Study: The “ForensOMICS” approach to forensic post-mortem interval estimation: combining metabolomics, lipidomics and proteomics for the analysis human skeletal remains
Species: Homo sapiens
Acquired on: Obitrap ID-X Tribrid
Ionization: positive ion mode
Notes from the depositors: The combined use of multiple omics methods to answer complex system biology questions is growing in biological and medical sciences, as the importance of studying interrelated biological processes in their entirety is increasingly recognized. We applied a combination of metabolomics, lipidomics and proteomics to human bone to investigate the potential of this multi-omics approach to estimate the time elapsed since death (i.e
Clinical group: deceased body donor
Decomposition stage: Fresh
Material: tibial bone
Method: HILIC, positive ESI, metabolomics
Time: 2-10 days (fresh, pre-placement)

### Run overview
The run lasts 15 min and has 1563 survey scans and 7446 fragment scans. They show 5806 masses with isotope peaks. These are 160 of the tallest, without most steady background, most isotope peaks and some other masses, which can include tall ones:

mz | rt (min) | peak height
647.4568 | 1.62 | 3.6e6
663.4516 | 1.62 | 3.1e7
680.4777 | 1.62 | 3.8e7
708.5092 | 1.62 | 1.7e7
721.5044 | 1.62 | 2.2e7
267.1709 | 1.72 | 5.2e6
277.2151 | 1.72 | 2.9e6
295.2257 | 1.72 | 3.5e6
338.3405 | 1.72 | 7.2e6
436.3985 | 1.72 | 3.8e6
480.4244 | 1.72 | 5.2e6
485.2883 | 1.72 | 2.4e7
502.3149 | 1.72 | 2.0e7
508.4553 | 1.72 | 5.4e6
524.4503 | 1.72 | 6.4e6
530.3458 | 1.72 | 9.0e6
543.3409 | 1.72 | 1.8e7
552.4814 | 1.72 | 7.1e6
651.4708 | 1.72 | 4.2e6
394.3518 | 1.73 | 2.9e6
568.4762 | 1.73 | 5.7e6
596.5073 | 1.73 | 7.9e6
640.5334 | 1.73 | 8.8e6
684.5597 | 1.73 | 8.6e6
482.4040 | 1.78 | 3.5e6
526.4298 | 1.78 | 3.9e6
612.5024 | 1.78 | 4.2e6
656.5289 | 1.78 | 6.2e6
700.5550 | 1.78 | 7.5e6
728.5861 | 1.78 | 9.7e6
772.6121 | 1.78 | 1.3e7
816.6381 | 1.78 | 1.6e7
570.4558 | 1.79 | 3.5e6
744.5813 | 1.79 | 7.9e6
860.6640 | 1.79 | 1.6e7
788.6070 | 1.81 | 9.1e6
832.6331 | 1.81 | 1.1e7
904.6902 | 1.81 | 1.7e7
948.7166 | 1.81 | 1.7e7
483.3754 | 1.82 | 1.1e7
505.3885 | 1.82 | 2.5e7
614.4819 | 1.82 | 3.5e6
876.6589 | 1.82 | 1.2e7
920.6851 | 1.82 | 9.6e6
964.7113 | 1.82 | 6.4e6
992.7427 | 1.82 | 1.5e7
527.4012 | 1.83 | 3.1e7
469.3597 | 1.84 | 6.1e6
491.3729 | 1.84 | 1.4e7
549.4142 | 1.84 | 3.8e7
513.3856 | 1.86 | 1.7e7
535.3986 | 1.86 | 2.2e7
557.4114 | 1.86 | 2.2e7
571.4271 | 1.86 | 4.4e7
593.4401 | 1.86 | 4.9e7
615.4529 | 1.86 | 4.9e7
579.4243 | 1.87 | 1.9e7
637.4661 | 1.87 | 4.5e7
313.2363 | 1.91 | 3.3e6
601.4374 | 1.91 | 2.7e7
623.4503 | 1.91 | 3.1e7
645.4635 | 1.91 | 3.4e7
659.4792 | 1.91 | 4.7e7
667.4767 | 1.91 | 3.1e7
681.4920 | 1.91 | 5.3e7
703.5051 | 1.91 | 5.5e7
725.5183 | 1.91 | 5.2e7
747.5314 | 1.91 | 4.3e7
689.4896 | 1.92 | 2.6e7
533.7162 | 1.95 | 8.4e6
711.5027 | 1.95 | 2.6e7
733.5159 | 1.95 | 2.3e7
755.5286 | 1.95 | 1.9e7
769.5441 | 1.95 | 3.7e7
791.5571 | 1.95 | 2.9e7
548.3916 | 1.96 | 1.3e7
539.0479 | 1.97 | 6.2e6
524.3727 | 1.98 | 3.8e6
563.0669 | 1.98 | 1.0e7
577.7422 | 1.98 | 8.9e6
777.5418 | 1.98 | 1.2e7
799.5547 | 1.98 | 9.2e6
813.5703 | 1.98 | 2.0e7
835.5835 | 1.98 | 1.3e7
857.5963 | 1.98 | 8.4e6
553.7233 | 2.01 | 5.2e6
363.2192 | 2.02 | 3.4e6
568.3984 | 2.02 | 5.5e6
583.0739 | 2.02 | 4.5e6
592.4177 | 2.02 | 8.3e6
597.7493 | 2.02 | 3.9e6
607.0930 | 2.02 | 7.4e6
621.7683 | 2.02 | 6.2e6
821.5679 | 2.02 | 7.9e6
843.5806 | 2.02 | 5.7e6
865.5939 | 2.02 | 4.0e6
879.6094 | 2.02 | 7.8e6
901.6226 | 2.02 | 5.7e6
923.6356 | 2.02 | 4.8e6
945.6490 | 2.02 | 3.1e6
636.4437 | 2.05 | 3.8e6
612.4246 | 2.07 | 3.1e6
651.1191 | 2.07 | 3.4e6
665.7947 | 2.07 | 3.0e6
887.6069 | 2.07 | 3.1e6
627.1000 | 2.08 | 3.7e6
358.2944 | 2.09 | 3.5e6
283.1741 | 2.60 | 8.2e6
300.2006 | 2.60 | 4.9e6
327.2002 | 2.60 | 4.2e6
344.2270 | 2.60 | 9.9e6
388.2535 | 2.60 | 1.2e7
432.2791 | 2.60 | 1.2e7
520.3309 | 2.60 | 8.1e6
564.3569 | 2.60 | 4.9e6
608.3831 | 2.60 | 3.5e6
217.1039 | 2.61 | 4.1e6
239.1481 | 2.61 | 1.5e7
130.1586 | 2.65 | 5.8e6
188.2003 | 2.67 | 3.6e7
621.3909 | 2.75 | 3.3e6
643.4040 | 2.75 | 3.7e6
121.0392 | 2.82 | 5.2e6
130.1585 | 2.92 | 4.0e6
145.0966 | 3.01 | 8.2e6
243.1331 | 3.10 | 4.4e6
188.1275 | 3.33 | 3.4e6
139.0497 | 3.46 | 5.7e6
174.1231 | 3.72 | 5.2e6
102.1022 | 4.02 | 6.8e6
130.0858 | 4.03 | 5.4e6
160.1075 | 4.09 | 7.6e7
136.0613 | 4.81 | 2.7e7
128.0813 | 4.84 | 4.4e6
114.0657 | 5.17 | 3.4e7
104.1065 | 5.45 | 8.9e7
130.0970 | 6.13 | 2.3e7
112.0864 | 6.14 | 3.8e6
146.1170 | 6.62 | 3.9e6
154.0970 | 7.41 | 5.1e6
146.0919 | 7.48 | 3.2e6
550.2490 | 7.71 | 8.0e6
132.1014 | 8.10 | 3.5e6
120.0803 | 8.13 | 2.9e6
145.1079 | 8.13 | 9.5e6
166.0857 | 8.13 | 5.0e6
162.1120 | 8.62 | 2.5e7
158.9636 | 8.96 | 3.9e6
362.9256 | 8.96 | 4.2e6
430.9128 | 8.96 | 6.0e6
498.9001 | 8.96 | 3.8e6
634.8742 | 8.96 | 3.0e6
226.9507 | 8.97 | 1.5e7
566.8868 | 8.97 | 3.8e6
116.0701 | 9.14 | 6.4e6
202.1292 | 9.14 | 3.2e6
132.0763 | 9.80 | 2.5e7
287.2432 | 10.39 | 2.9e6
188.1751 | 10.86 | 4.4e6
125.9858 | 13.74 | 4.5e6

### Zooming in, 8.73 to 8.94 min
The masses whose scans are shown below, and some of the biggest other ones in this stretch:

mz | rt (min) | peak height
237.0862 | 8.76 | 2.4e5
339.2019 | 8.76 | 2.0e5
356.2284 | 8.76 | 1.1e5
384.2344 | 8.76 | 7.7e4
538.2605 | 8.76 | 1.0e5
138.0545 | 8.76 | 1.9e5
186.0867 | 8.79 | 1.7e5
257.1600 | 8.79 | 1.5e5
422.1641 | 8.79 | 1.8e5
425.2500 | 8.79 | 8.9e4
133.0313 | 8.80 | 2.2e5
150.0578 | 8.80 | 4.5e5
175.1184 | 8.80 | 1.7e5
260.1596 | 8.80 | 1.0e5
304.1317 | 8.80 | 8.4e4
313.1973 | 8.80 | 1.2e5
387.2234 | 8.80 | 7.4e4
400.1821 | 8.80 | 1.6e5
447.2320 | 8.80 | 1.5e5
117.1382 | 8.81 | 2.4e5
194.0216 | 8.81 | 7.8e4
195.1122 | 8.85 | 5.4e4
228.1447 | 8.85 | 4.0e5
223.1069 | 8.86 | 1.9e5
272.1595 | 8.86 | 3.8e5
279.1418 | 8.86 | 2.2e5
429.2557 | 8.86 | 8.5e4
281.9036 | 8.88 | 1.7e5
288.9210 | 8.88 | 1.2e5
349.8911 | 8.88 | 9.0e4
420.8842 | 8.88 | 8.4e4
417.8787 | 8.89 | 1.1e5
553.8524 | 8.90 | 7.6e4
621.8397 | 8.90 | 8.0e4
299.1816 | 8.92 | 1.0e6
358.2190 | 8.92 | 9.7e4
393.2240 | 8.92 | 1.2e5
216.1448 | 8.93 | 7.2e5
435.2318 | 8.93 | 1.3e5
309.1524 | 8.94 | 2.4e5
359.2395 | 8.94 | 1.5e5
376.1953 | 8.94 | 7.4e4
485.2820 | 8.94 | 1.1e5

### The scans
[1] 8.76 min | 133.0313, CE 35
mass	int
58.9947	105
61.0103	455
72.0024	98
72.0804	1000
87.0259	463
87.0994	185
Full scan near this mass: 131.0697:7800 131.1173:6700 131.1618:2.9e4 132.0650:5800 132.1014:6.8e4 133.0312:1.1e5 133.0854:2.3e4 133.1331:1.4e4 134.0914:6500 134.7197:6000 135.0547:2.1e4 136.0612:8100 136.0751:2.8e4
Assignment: Losses from the precursor: CH2O2 to 87.0259. Ion formula C5H9O2S+; adduct and structure open. This ion alone may not settle the call. Some main peaks are unassigned, so the spectrum may be mixed.

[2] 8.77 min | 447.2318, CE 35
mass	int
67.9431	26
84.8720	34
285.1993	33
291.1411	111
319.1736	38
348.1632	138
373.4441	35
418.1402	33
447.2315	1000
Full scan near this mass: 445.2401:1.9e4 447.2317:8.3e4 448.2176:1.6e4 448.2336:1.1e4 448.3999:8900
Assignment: Ion C19H32N6NaO5+, likely [M+Na]+ of C19H32N6O5; structure open. This ion alone may not settle the call. (p = 0.88)

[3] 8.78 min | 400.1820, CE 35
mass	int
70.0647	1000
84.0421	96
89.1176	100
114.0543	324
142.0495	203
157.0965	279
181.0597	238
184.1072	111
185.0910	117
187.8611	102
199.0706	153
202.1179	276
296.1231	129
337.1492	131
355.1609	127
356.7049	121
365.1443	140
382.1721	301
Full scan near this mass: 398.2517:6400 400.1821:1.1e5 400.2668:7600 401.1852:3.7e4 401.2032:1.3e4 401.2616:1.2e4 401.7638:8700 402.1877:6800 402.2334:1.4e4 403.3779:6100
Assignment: Losses from the precursor: H2O + NH3 to 365.1443, CH3NO to 355.1609.

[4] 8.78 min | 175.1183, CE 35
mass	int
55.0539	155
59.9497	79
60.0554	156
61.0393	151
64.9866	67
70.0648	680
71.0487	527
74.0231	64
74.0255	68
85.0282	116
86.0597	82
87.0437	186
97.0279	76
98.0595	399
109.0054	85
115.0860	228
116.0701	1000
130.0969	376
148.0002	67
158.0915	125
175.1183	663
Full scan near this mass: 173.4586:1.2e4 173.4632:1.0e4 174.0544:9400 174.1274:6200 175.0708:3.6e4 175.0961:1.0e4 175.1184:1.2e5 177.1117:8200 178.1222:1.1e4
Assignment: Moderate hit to Arginine, N=C(N)NCCCC(N)C(=O)O; C6H14N4O2 as [M+H]+. The formula is firmer than the structure. Belongs to Organic acids and derivatives > Carboxylic acids and derivatives.

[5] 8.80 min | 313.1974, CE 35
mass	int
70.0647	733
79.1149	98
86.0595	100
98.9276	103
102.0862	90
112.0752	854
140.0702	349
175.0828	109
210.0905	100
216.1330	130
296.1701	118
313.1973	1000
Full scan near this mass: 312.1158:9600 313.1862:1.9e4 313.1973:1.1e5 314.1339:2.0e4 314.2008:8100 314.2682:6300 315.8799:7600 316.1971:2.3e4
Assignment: Losses from the precursor: NH3 to 296.1701.

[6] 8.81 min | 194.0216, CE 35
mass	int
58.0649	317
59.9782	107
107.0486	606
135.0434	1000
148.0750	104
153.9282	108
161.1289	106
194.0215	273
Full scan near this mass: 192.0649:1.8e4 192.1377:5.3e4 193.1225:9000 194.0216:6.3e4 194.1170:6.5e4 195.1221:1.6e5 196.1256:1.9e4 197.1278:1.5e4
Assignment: No confident match or formula. The spectrum may be mixed.

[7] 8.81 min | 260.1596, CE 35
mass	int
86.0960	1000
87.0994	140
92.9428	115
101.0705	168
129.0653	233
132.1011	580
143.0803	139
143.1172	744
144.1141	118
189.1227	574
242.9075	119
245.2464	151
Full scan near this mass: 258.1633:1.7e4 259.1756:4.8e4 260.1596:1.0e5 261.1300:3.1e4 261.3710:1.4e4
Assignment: Ion C11H22N3O4+, likely [M+H]+ of C11H21N3O4; structure open. (p = 0.97). Class: Polypeptides.
Structure candidates for C11H21N3O4 [M+H]+, most likely first: Ala-Gly-Leu, CC(C)CC(NC(=O)CNC(=O)C(C)N)C(=O)O 0.45 | Ala-Gly-Ile, CCC(C)C(NC(=O)CNC(=O)C(C)N)C(=O)O 0.07 | something else 0.48

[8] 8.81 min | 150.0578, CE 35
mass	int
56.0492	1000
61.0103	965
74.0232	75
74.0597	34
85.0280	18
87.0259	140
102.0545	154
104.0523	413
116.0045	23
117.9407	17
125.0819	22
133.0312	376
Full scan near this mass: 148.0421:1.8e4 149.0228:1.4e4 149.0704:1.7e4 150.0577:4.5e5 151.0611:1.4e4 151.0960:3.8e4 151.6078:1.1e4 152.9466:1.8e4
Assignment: Putatively Methionine (C5H11NO2S, [M+H]+): C(=O)(O)C(N)CCSC. Belongs to Organic acids and derivatives / Carboxylic acids and derivatives.

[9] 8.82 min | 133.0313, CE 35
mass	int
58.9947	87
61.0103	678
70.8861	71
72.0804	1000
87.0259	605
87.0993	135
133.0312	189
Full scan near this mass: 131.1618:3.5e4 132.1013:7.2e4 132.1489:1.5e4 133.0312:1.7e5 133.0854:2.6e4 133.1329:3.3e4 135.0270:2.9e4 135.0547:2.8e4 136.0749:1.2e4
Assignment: Appears at about the same time as scan 8, and the two masses fit one molecule, C5H11NO2S, as [M+H]+ there and [M+H-NH3]+ here. That would make the ion C5H9O2S+.

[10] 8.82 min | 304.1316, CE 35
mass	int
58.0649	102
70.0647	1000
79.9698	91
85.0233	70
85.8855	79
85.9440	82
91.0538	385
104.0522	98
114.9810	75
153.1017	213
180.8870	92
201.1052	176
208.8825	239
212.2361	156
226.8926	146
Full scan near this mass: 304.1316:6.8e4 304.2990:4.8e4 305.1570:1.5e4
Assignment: Ion C12H22N3O4S+, likely [M+H]+ of C12H21N3O4S; structure open. (p = 0.95). Class: Carboxylic acids and derivatives.
Structure candidates for C12H21N3O4S [M+H]+, most likely first: Pro-Met-Gly, CSCCC(NC(=O)C1CCCN1)C(=O)NCC(=O)O 0.50 | something else 0.50

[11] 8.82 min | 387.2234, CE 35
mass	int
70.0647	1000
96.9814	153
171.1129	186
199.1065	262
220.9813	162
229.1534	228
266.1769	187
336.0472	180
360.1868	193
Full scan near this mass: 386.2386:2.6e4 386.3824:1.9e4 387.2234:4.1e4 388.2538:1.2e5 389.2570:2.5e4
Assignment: Ion C17H31N4O6+, likely [M+H]+ of C17H30N4O6; structure open. (p = 0.91) Class: Polypeptides. This scan alone may not settle the call.

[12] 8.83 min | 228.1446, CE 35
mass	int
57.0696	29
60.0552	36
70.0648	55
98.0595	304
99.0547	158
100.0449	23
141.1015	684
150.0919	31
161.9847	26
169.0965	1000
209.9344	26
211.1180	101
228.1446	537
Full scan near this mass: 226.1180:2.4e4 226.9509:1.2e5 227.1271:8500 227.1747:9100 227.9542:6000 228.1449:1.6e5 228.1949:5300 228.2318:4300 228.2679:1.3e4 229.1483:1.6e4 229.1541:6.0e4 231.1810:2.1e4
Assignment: Ion C9H18N5O2+, likely [M+H]+ of C9H17N5O2; structure open. (p = 0.97). Class: Carboxylic acids and derivatives.
Structure candidates for C9H17N5O2 [M+H]+, most likely first: CC1NC(=O)C(CCCNC(=N)N)NC1=O (in silico) 0.15 | something else 0.85

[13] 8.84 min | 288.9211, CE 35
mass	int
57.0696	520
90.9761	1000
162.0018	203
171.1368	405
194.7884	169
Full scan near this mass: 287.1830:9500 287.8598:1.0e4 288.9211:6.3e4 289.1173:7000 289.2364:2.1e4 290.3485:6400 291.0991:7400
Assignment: Not annotated.

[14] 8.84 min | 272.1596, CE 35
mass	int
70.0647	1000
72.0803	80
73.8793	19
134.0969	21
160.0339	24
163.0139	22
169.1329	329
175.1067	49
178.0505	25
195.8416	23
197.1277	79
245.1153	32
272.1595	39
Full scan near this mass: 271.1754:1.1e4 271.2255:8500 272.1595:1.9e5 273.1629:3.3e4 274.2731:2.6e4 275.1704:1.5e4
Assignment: Likely Pro-Val-Gly, CC(C)C(NC(=O)C1CCCN1)C(=O)NCC(=O)O or a close isomer (C12H21N3O4, [M+H]+). (p = 0.80) Class: Carboxylic acids and derivatives.

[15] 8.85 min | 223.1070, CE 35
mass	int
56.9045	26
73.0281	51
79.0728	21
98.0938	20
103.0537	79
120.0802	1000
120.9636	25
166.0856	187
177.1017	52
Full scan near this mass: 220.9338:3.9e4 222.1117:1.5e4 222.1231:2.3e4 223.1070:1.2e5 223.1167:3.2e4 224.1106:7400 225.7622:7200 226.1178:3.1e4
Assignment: Glycyl-phenylalanine, NCC(=O)NC(Cc1ccccc1)C(=O)O or a close isomer (C11H14N2O3, [M+H]+). (p = 0.92) Class: Carboxylic acids and derivatives.

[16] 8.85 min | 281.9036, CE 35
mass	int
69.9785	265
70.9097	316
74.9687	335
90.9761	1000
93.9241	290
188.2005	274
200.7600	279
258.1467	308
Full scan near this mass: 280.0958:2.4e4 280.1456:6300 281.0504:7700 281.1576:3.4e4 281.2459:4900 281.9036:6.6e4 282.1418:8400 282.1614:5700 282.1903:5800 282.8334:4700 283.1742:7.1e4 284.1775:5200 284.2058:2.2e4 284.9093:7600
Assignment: Reads as inorganic or metal-containing ion. (p = 0.65)

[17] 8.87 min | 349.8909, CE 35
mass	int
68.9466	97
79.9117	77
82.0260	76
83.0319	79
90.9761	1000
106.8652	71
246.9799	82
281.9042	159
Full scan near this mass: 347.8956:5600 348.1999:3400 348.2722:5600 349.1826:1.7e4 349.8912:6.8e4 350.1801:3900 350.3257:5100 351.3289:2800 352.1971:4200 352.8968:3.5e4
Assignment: Reads as inorganic or metal-containing ion. (p = 0.65)

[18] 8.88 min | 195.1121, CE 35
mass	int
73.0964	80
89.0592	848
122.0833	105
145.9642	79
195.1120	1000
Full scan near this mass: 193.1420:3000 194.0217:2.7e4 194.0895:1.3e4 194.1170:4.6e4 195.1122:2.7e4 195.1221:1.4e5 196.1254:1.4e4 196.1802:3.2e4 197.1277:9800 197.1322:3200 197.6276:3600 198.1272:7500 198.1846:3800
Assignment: Ion C10H15N2O2+, likely [M+H]+ of C10H14N2O2; structure open. (p = 0.71) The spectrum may be mixed.

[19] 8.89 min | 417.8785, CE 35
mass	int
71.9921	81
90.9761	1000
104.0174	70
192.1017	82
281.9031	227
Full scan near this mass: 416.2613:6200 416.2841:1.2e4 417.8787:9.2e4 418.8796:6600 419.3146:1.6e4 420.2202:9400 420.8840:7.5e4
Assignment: Reads as inorganic or metal-containing ion. (p = 0.65)

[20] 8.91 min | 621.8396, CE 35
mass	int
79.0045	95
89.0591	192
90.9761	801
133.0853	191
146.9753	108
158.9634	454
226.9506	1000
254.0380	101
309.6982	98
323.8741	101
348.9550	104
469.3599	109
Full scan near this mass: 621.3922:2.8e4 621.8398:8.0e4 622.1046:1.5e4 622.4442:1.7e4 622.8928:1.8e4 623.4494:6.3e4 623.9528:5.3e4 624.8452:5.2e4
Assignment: Reads as inorganic or metal-containing ion. (p = 0.80)

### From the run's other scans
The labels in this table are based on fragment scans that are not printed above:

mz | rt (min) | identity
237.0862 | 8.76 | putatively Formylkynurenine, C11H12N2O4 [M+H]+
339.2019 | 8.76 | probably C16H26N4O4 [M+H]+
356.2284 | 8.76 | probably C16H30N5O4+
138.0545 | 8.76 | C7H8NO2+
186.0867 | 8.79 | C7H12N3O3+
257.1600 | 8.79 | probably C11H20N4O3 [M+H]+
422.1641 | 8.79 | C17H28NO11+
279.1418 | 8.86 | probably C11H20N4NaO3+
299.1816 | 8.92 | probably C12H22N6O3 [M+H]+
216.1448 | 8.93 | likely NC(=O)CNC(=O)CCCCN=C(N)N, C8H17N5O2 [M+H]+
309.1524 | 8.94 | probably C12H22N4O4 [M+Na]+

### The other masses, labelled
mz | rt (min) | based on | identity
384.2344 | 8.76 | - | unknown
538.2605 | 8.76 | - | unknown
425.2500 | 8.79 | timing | probably [M+H]+ of the molecule that gives 447.2320 (C19H32N6O5)
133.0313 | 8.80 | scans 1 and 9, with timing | probably [M+H-NH3]+ of the molecule that gives 150.0578 (putatively Methionine)
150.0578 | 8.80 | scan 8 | putatively Methionine, C5H11NO2S [M+H]+
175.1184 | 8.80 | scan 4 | tentatively Arginine or an isomer, C6H14N4O2 [M+H]+
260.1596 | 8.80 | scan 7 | probably C11H21N3O4 [M+H]+
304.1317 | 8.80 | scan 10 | probably C12H21N3O4S [M+H]+
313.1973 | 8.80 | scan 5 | unknown
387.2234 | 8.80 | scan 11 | probably C17H30N4O6 [M+H]+
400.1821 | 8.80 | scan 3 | unknown
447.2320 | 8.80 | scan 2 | probably C19H32N6O5 [M+Na]+
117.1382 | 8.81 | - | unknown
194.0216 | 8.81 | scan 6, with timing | probably [M+2Na-H]+ of the molecule that gives 150.0578 (putatively Methionine)
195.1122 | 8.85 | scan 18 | probably C10H14N2O2 [M+H]+ (the spectrum may be mixed)
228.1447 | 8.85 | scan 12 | probably C9H17N5O2 [M+H]+
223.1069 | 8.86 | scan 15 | Glycyl-phenylalanine or an isomer, C11H14N2O3 [M+H]+
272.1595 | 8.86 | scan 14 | likely Pro-Val-Gly or an isomer, C12H21N3O4 [M+H]+
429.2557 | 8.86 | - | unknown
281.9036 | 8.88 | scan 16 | probably an inorganic or metal-containing ion
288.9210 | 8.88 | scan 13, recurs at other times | unknown (perhaps background, or a peak's tail)
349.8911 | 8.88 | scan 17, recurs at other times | probably an inorganic or metal-containing ion (perhaps background, or a peak's tail)
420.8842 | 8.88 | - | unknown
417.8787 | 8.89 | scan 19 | probably an inorganic or metal-containing ion
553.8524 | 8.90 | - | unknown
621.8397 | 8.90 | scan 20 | probably an inorganic or metal-containing ion
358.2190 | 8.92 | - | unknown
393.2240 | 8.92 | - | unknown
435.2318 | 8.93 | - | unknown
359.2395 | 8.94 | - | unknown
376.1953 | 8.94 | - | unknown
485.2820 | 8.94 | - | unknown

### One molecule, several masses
- At 8.80 min, 3 masses probably come from one molecule, putatively Methionine (C5H11NO2S): 150.0578 [M+H]+, 194.0216 [M+2Na-H]+ and 133.0313 [M+H-NH3]+.
- At 8.80 min, 2 masses probably come from one molecule, C19H32N6O5: 447.2320 [M+Na]+ and 425.2500 [M+H]+.